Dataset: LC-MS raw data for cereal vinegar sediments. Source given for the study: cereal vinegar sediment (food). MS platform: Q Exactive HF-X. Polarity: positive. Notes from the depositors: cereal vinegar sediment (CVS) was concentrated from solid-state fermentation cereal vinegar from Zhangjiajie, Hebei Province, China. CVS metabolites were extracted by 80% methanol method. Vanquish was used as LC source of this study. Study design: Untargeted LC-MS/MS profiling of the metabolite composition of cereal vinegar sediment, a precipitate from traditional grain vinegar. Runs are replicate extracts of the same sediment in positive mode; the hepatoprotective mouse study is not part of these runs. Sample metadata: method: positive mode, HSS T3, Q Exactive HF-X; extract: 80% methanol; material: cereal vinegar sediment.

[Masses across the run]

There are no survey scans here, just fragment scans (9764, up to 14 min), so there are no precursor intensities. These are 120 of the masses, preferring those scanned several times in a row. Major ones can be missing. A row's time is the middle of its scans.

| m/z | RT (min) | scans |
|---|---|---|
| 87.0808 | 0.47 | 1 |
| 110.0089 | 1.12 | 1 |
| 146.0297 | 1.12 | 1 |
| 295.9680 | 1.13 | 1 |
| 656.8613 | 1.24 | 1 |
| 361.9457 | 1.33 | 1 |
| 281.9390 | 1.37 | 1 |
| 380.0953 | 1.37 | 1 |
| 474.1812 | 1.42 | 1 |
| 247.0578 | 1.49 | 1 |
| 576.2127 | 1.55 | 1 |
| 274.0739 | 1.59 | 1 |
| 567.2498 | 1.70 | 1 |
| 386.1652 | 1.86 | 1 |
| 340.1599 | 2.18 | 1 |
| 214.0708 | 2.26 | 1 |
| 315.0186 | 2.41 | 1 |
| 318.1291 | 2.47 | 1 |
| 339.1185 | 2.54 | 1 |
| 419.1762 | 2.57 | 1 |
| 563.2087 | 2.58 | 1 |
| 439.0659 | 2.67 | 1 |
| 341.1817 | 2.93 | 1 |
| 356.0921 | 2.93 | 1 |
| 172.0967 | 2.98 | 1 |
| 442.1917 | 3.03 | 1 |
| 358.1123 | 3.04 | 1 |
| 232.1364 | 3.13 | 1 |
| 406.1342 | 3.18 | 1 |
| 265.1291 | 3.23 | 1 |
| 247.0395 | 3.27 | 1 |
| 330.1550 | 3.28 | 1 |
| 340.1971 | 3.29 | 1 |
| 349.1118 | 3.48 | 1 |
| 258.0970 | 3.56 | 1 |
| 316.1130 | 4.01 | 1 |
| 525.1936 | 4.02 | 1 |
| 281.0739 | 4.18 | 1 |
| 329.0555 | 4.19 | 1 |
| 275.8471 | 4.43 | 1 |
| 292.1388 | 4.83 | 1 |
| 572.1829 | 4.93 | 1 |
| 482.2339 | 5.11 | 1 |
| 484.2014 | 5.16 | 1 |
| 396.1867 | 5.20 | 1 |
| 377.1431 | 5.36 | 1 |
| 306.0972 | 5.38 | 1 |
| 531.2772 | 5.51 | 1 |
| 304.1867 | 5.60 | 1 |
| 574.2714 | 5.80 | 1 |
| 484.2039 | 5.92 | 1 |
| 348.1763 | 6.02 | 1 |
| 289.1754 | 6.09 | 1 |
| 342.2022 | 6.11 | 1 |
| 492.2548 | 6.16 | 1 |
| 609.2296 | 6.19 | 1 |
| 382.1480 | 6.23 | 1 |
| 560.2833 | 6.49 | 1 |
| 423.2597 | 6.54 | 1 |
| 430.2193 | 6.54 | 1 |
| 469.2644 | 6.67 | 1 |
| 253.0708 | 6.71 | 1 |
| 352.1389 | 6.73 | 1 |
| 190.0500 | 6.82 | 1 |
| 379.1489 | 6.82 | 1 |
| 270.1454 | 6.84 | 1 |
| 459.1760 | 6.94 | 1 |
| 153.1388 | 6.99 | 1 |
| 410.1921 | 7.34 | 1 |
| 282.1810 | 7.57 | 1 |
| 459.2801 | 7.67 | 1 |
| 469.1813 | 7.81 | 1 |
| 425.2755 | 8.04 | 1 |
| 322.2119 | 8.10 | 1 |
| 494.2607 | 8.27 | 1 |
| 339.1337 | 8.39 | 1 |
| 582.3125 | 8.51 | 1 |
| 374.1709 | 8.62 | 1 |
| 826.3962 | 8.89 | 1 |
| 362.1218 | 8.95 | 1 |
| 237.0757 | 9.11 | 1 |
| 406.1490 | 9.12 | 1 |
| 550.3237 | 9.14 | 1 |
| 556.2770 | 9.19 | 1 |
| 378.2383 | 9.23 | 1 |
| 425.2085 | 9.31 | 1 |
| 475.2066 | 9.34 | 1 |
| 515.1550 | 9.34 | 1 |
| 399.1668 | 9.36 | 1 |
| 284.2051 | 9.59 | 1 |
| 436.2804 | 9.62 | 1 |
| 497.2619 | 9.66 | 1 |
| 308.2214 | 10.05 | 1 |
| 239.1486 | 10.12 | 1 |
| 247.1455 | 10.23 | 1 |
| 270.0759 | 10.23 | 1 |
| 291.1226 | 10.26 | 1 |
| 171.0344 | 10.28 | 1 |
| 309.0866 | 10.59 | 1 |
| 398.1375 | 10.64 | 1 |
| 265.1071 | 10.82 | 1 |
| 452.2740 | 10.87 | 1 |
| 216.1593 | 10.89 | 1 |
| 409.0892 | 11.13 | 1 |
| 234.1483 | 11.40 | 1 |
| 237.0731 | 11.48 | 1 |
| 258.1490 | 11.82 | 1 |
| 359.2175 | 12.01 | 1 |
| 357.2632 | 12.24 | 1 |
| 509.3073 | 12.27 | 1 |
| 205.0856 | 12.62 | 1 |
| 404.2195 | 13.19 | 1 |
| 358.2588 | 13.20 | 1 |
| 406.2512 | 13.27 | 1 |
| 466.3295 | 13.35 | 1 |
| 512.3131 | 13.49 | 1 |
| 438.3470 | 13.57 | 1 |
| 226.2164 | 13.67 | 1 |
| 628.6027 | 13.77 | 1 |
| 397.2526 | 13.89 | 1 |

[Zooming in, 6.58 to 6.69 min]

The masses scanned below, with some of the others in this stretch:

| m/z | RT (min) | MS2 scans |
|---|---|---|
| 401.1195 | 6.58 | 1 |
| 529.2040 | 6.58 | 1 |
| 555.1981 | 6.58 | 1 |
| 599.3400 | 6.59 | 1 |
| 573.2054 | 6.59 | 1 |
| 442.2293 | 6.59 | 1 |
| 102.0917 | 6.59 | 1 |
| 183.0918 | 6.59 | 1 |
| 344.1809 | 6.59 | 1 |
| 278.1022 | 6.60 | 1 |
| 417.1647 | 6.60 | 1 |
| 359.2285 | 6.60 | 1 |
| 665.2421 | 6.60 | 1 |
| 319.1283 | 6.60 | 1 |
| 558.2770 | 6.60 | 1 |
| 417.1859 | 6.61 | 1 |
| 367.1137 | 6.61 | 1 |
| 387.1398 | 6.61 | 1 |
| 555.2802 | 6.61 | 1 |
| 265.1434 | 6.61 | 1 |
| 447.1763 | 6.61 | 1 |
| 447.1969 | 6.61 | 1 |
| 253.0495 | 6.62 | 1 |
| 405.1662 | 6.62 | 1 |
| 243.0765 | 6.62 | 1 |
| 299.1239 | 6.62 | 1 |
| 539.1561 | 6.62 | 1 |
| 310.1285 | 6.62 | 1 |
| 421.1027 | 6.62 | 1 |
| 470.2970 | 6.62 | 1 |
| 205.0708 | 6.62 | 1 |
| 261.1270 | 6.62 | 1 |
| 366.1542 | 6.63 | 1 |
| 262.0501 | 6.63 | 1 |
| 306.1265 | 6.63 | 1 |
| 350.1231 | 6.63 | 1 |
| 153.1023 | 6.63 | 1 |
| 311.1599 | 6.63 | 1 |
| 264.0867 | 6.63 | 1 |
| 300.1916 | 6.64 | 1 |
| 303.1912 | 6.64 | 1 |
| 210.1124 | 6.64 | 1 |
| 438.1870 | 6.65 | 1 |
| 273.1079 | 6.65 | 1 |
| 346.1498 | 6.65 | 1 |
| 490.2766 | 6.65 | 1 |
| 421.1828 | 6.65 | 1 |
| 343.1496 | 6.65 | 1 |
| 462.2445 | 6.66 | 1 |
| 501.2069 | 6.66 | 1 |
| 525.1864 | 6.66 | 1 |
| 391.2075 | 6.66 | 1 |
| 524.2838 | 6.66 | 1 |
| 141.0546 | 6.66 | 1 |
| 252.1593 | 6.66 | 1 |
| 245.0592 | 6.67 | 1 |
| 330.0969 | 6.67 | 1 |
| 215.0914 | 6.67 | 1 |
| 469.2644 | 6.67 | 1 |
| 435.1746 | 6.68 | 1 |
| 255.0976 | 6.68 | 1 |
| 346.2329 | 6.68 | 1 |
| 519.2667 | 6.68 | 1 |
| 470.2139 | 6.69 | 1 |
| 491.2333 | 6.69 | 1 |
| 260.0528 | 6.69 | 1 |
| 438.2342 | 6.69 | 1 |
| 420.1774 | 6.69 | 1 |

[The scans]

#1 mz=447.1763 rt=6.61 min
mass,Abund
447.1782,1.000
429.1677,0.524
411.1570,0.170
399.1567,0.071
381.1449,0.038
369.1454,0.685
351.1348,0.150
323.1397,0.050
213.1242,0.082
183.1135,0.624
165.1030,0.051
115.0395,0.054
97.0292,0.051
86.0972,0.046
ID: Best ion formula, uncertain: C22H27N2O8+. Confidence 0.84.
Peak formulas, by exact mass: 86.0972: C5H12N+ | 97.0292: C5H5O2+ | 115.0395: C5H7O3+ | 165.1030: C9H13N2O+ | 183.1135: C9H15N2O2+ | 213.1242: C10H17N2O3+ | 323.1397: C19H19N2O3+ | 351.1348: C20H19N2O4+ | 369.1454: C20H21N2O5+ (C2H6O3 lost) | 381.1449: C21H21N2O5+ | 399.1567: C21H23N2O6+ (CH4O2 lost) | 411.1570: C22H23N2O6+ (2 H2O lost) | 429.1677: C22H25N2O7+ (H2O lost) | 447.1782: precursor

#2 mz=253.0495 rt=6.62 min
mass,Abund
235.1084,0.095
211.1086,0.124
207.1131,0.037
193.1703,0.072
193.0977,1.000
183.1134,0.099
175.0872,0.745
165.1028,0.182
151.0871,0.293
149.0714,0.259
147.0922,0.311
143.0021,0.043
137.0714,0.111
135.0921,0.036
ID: Fragments with one fitting formula: 137.0714 C7H9N2O+.

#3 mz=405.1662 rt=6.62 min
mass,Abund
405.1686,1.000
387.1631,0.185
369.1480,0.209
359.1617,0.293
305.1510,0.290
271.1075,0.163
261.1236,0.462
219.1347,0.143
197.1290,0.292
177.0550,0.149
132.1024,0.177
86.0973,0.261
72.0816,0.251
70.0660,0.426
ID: Candidate ion formulas, none certain: C20H25N2O7+, score 0.52. The first would be C20H24N2O7 as [M+H]+. If C20H25N2O7+: assigned ions: 359.1617 C19H23N2O5+, 305.1510 C16H21N2O4+, 261.1236 C14H17N2O3+, 219.1347 C9H19N2O4+, 197.1290 C10H17N2O2+, 177.0550 C10H9O3+, 132.1024 C6H14NO2+, 86.0973 C5H12N+, 72.0816 C4H10N+, 70.0660 C4H8N+. Precursor loses 2 H2O to 369.1480, CH2O2 to 359.1617.

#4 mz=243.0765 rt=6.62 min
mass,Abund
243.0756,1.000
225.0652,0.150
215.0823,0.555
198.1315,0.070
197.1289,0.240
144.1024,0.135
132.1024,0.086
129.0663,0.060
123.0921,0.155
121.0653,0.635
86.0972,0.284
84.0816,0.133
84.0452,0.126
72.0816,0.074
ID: Precursor loses CO to 215.0823. Fragments with one fitting formula: 132.1024 C6H14NO2+, 121.0653 C8H9O+, 86.0972 C5H12N+, 84.0816 C5H10N+, 84.0452 C4H6NO+, 72.0816 C4H10N+.

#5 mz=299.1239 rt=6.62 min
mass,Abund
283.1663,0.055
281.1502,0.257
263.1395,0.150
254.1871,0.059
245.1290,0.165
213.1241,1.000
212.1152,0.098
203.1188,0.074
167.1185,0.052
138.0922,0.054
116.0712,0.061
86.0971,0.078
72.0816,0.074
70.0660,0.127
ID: Ion formula C13H19N2O6+; adduct and structure open. Another ion of the same compound would help confirm this. Confidence 0.96.
Peak formulas, by exact mass: 70.0660: C4H8N+ | 72.0816: C4H10N+ | 86.0971: C5H12N+ | 116.0712: C5H10NO2+ | 138.0922: C8H12NO+ | 167.1185: C9H15N2O+ | 203.1188: C12H15N2O+ (CH4O5 lost) | 213.1241: C10H17N2O3+ (C3H2O3 lost)

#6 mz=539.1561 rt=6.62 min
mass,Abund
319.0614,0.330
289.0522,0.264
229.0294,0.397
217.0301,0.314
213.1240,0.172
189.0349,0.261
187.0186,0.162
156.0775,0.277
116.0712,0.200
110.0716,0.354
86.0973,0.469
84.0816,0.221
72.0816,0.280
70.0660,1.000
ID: Candidate ion formulas, none certain: C29H23N4O7+, score 0.09. Fragments with one fitting formula: 156.0775 C6H10N3O2+, 116.0712 C5H10NO2+, 110.0716 C5H8N3+, 86.0973 C5H12N+, 84.0816 C5H10N+, 72.0816 C4H10N+, 70.0660 C4H8N+.

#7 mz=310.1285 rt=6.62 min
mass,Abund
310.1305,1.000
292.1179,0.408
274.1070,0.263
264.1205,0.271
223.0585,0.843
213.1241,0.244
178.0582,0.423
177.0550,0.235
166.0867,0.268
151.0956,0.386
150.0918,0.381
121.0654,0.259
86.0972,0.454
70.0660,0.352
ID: Best ion formula, uncertain: C15H20NO6+. Confidence 0.84.
Peak formulas, by exact mass: 70.0660: C4H8N+ | 86.0972: C5H12N+ | 121.0654: C8H9O+ | 150.0918: C9H12NO+ | 166.0867: C9H12NO2+ | 177.0550: C10H9O3+ | 310.1305: precursor

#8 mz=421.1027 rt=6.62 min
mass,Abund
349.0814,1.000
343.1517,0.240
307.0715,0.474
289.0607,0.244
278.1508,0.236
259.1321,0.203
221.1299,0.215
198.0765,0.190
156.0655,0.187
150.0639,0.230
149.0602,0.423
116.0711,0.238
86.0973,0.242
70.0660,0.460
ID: Fragments with one fitting formula: 116.0711 C5H10NO2+, 86.0973 C5H12N+, 70.0660 C4H8N+.

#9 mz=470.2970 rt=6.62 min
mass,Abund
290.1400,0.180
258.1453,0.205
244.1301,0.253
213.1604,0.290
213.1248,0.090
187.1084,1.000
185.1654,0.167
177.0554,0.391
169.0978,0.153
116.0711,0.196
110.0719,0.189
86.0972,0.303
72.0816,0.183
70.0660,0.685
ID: Best ion formula, uncertain: C22H40N5O6+. Confidence 0.53.
Peak formulas, by exact mass: 70.0660: C4H8N+ | 72.0816: C4H10N+ | 86.0972: C5H12N+ | 110.0719: C5H8N3+ | 116.0711: C5H10NO2+ | 169.0978: C8H13N2O2+ | 177.0554: C10H9O3+ | 185.1654: C10H21N2O+ | 187.1084: C8H15N2O3+ | 213.1248: C10H17N2O3+ | 213.1604: C11H21N2O2+ | 244.1301: C10H18N3O4+ | 258.1453: C11H20N3O4+

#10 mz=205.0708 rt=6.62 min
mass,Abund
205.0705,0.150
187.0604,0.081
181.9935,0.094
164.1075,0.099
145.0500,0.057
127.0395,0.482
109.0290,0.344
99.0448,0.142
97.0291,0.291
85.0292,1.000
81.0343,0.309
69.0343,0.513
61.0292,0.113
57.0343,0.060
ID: Ion formula C8H13O6+; adduct and structure open. Confidence 1.00.
Peak formulas, by exact mass: 57.0343: C3H5O+ | 61.0292: C2H5O2+ | 69.0343: C4H5O+ | 81.0343: C5H5O+ | 85.0292: C4H5O2+ | 97.0291: C5H5O2+ | 99.0448: C5H7O2+ | 109.0290: C6H5O2+ | 127.0395: C6H7O3+ (C2H6O3 lost) | 145.0500: C6H9O4+ (C2H4O2 lost) | 187.0604: C8H11O5+ (H2O lost) | 205.0705: precursor

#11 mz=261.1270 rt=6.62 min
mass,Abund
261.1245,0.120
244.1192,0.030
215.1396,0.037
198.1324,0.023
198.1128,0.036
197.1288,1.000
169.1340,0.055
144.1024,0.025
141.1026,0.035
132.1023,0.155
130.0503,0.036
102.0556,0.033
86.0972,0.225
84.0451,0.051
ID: C11H21N2O3S+; most likely C11H20N2O3S as [M+H]+. No structure assigned. Confidence 0.71.
Peak formulas, by exact mass: 84.0451: C4H6NO+ | 86.0972: C5H12N+ | 132.1023: C6H14NO2+ | 169.1340: C9H17N2O+ (C2H4O2S lost) | 197.1288: C10H17N2O2+ (CH4OS lost)

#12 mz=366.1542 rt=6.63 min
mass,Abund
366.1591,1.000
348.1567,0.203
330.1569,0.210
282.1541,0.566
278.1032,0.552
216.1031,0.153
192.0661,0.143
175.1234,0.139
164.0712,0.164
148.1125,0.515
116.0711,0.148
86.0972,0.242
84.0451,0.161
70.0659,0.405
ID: Fragments with one fitting formula: 148.1125 C10H14N+, 116.0711 C5H10NO2+, 86.0972 C5H12N+, 84.0451 C4H6NO+, 70.0659 C4H8N+.

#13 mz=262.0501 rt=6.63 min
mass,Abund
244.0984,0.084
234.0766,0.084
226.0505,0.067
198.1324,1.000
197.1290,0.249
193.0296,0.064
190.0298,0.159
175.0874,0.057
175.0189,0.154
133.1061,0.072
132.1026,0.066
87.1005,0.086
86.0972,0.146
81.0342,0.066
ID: Fragments with one fitting formula: 86.0972 C5H12N+, 81.0342 C5H5O+.

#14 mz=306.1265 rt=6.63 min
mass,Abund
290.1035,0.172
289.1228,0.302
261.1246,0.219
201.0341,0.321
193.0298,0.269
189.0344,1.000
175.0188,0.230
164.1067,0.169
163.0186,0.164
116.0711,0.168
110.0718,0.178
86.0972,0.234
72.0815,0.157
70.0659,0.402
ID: Fragments with one fitting formula: 116.0711 C5H10NO2+, 110.0718 C5H8N3+, 86.0972 C5H12N+, 72.0815 C4H10N+, 70.0659 C4H8N+.

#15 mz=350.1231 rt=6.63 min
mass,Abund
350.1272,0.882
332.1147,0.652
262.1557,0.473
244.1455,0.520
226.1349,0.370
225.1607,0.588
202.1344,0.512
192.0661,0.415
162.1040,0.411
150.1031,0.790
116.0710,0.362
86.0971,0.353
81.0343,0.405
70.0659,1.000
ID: Precursor loses H2O to 332.1147. Fragments with one fitting formula: 150.1031 C8H12N3+, 116.0710 C5H10NO2+, 86.0971 C5H12N+, 81.0343 C5H5O+, 70.0659 C4H8N+.

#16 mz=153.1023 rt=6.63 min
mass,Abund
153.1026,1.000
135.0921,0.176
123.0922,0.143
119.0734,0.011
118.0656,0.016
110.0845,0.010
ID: Ion formula C8H13N2O+; adduct and structure open. Confidence 1.00.
Peak formulas, by exact mass: 118.0656: C8H8N+ (H2O + NH3 lost) | 123.0922: C7H11N2+ (CH2O lost) | 135.0921: C8H11N2+ (H2O lost) | 153.1026: precursor

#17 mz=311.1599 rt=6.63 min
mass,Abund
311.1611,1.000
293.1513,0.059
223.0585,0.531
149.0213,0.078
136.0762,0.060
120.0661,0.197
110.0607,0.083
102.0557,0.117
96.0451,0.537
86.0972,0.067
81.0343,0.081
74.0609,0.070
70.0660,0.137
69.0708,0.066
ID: C15H23N2O5+; most likely C15H22N2O5 as [M+H]+. No structure assigned. Confidence 0.78.
Peak formulas, by exact mass: 69.0708: C5H9+ | 70.0660: C4H8N+ | 74.0609: C3H8NO+ | 81.0343: C5H5O+ | 86.0972: C5H12N+ | 96.0451: C5H6NO+ | 102.0557: C4H8NO2+ | 110.0607: C6H8NO+ | 120.0661: C4H10NO3+ | 136.0762: C8H10NO+ | 293.1513: C15H21N2O4+ (H2O lost) | 311.1611: precursor

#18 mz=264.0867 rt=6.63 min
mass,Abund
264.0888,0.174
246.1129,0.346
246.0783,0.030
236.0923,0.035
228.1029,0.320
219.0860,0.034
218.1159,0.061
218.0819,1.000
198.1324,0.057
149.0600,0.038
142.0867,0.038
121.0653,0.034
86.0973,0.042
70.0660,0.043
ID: Best ion formula, uncertain: C13H14NO5+. Confidence 0.88.
Peak formulas, by exact mass: 70.0660: C4H8N+ | 218.0819: C12H12NO3+ (CH2O2 lost) | 264.0888: precursor

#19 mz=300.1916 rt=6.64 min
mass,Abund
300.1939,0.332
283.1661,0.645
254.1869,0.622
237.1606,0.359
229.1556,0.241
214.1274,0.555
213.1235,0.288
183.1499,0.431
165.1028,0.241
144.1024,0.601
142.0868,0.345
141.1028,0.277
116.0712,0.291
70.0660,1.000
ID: C14H26N3O4+; most likely C14H25N3O4 as [M+H]+. No structure assigned. Confidence 0.95.
Peak formulas, by exact mass: 70.0660: C4H8N+ | 116.0712: C5H10NO2+ | 141.1028: C7H13N2O+ | 142.0868: C7H12NO2+ | 144.1024: C7H14NO2+ | 165.1028: C9H13N2O+ | 183.1499: C10H19N2O+ | 213.1235: C10H17N2O3+ (C4H9NO lost) | 229.1556: C11H21N2O3+ (C3H5NO lost) | 237.1606: C13H21N2O2+ (CH5NO2 lost) | 254.1869: C13H24N3O2+ (CH2O2 lost) | 283.1661: C14H23N2O4+ (NH3 lost) | 300.1939: precursor

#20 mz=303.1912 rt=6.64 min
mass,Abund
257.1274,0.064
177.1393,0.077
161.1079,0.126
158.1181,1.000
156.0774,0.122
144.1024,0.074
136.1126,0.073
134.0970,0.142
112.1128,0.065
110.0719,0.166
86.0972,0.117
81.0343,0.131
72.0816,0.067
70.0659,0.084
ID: C14H27N2O5+; most likely C14H26N2O5 as [M+H]+. No structure assigned. Confidence 0.98. Class: Carboxylic acids and derivatives.
Peak formulas, by exact mass: 70.0659: C4H8N+ | 72.0816: C4H10N+ | 81.0343: C5H5O+ | 86.0972: C5H12N+ | 112.1128: C7H14N+ | 134.0970: C9H12N+ | 136.1126: C9H14N+ | 144.1024: C7H14NO2+ | 158.1181: C8H16NO2+ | 161.1079: C10H13N2+ | 177.1393: C11H17N2+

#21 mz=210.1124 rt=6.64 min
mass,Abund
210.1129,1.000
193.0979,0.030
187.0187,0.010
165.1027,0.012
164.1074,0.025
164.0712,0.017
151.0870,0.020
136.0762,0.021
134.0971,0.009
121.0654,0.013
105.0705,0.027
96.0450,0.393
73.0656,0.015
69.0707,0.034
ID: Best ion formula, uncertain: C11H16NO3+. Confidence 0.58.
Peak formulas, by exact mass: 69.0707: C5H9+ | 96.0450: C5H6NO+ | 105.0705: C8H9+ | 136.0762: C8H10NO+ (C3H6O2 lost) | 164.0712: C9H10NO2+ (C2H6O lost) | 164.1074: C10H14NO+ (CH2O2 lost) | 210.1129: precursor

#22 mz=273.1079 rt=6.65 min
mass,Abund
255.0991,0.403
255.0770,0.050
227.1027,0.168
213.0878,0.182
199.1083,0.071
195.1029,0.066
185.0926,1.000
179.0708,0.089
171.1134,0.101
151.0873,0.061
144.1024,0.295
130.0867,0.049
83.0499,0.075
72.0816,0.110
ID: C11H17N2O6+; most likely C11H16N2O6 as [M+H]+. No structure assigned. Confidence 0.85. Class: Carboxylic acids and derivatives.
Peak formulas, by exact mass: 72.0816: C4H10N+ | 83.0499: C5H7O+ | 130.0867: C6H12NO2+ | 144.1024: C7H14NO2+ | 151.0873: C8H11N2O+ | 171.1134: C8H15N2O2+ | 179.0708: C10H11O3+ (CH6N2O3 lost) | 185.0926: C8H13N2O3+ (C3H4O3 lost) | 199.1083: C9H15N2O3+ (C2H2O3 lost) | 213.0878: C9H13N2O4+ (C2H4O2 lost) | 227.1027: C10H15N2O4+ (CH2O2 lost) | 255.0991: C11H15N2O5+ (H2O lost)

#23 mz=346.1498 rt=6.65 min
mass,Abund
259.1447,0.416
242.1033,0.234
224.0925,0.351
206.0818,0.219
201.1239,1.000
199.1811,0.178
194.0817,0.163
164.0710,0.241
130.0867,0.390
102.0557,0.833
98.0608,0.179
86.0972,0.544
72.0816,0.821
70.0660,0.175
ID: Best ion formula, uncertain: C15H24NO8+. Confidence 0.55.
Peak formulas, by exact mass: 70.0660: C4H8N+ | 72.0816: C4H10N+ | 86.0972: C5H12N+ | 98.0608: C5H8NO+ | 102.0557: C4H8NO2+ | 130.0867: C6H12NO2+ | 164.0710: C9H10NO2+ | 194.0817: C10H12NO3+ | 224.0925: C11H14NO4+ | 242.1033: C11H16NO5+

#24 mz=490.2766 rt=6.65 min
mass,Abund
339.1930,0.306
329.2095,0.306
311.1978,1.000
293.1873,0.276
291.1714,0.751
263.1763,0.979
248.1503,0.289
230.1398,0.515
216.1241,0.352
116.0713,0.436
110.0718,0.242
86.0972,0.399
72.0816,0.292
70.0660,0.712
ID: Fragments with one fitting formula: 116.0713 C5H10NO2+, 110.0718 C5H8N3+, 86.0972 C5H12N+, 72.0816 C4H10N+, 70.0660 C4H8N+.

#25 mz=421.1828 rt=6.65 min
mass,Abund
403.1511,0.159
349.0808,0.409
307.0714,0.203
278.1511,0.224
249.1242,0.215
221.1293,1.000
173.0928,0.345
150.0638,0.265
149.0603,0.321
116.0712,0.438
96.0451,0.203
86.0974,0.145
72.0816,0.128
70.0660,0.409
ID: Candidate ion formulas, none certain: C18H25N6O6+, score 0.23. Fragments with one fitting formula: 173.0928 C7H13N2O3+, 116.0712 C5H10NO2+, 96.0451 C5H6NO+, 86.0974 C5H12N+, 72.0816 C4H10N+, 70.0660 C4H8N+.

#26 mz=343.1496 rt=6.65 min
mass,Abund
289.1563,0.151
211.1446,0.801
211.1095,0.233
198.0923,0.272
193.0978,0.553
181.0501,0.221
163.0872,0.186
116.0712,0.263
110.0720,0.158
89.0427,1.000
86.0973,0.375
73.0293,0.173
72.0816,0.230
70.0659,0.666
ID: Best ion formula, uncertain: C15H23N2O7+. Another ion of the same compound would help confirm this. Confidence 0.72.
Peak formulas, by exact mass: 70.0659: C4H8N+ | 72.0816: C4H10N+ | 73.0293: C3H5O2+ | 86.0973: C5H12N+ | 116.0712: C5H10NO2+ | 163.0872: C9H11N2O+ | 181.0501: C9H9O4+ | 193.0978: C10H13N2O2+ | 198.0923: C13H12NO+ | 211.1095: C10H15N2O3+ | 211.1446: C11H19N2O2+

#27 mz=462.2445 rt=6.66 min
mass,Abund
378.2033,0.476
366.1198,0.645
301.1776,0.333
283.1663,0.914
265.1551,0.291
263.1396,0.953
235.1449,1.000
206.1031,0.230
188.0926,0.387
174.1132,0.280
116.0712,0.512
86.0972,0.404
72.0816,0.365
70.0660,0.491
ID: Best ion formula, uncertain: C20H36N3O9+. Confidence 0.88.
Peak formulas, by exact mass: 70.0660: C4H8N+ | 72.0816: C4H10N+ | 86.0972: C5H12N+ | 116.0712: C5H10NO2+ | 174.1132: C8H16NO3+ | 188.0926: C8H14NO4+ | 206.1031: C8H16NO5+ | 235.1449: C13H19N2O2+ | 265.1551: C14H21N2O3+ | 283.1663: C14H23N2O4+ | 301.1776: C14H25N2O5+ | 378.2033: C19H28N3O5+

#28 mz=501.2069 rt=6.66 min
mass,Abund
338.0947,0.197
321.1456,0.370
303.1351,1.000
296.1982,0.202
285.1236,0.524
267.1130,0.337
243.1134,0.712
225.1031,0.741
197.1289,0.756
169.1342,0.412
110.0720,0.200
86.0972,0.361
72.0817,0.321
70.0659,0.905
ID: Precursor loses C6H12O6 to 321.1456. Fragments with one fitting formula: 169.1342 C9H17N2O+, 110.0720 C5H8N3+, 86.0972 C5H12N+, 72.0817 C4H10N+, 70.0659 C4H8N+.

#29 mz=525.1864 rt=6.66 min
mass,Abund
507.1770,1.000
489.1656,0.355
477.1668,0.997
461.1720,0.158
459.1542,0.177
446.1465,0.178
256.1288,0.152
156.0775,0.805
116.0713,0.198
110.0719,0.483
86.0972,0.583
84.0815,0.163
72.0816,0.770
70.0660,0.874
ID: Precursor loses CH2O2 + H2O to 461.1720. Fragments with one fitting formula: 156.0775 C6H10N3O2+, 116.0713 C5H10NO2+, 110.0719 C5H8N3+, 86.0972 C5H12N+, 84.0815 C5H10N+, 72.0816 C4H10N+, 70.0660 C4H8N+.

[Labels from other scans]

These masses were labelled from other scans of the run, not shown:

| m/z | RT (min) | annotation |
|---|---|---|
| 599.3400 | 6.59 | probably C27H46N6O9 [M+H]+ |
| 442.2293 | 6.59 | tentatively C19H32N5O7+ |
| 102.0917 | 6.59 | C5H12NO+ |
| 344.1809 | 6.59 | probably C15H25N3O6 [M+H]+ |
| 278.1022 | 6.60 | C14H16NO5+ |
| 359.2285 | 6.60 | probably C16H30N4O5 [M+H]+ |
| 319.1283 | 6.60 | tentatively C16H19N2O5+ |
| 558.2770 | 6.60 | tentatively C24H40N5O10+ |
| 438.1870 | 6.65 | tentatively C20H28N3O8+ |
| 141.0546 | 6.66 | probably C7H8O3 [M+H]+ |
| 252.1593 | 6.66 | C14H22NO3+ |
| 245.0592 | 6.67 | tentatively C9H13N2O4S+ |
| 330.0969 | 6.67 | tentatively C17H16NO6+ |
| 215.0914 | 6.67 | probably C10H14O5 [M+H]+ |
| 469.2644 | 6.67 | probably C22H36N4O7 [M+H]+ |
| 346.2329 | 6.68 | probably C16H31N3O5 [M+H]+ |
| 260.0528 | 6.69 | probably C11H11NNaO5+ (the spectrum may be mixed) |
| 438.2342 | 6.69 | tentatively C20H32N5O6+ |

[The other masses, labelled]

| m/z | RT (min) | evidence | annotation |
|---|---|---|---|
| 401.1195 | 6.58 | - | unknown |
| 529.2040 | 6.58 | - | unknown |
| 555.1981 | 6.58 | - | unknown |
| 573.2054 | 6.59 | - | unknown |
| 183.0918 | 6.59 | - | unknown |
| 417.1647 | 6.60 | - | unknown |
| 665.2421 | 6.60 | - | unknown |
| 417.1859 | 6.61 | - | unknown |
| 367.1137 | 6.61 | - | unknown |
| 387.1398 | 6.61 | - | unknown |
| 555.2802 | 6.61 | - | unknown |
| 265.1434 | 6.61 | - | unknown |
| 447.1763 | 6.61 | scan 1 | tentatively C22H27N2O8+ |
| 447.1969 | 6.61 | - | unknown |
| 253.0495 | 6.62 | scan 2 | unknown |
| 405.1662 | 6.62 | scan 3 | unknown |
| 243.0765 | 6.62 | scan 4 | unknown |
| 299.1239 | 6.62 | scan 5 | probably C13H19N2O6+ |
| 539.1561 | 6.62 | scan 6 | unknown |
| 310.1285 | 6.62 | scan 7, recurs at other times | tentatively C15H20NO6+ (perhaps background, or a peak's tail) |
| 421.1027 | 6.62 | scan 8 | unknown |
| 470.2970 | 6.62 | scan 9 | tentatively C22H40N5O6+ |
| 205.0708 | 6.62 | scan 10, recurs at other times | C8H13O6+ (perhaps background, or a peak's tail) |
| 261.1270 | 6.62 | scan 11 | probably C11H20N2O3S [M+H]+ |
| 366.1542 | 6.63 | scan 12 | unknown |
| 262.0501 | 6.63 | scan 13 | unknown |
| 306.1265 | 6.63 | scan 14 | unknown |
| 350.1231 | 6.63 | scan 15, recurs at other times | unknown (perhaps background, or a peak's tail) |
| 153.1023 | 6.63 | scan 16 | C8H13N2O+ |
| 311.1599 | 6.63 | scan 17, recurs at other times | probably C15H22N2O5 [M+H]+ (perhaps background, or a peak's tail) |
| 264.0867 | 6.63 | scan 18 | tentatively C13H14NO5+ |
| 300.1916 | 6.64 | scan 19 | probably C14H25N3O4 [M+H]+ |
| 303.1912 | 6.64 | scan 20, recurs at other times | probably C14H26N2O5 [M+H]+ (perhaps background, or a peak's tail) |
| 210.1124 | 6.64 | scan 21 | tentatively C11H16NO3+ |
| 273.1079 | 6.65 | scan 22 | probably C11H16N2O6 [M+H]+ |
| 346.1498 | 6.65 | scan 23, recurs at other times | tentatively C15H24NO8+ (perhaps background, or a peak's tail) |
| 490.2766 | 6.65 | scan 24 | unknown |
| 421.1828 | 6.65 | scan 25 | unknown |
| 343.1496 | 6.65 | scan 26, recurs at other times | tentatively C15H23N2O7+ (perhaps background, or a peak's tail) |
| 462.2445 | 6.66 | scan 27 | tentatively C20H36N3O9+ |
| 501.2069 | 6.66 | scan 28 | unknown |
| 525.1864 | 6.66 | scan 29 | unknown |
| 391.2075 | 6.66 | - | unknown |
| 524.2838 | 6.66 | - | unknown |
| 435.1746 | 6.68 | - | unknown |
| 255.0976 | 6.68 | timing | probably [M+H-H2O]+ of the molecule that gives 273.1079 (C11H16N2O6) |
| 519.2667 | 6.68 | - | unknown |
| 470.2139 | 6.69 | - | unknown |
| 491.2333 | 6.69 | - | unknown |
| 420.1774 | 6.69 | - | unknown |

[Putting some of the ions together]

- At 6.65 min, 2 masses probably come from one molecule, C11H16N2O6: 273.1079 [M+H]+ and 255.0976 [M+H-H2O]+.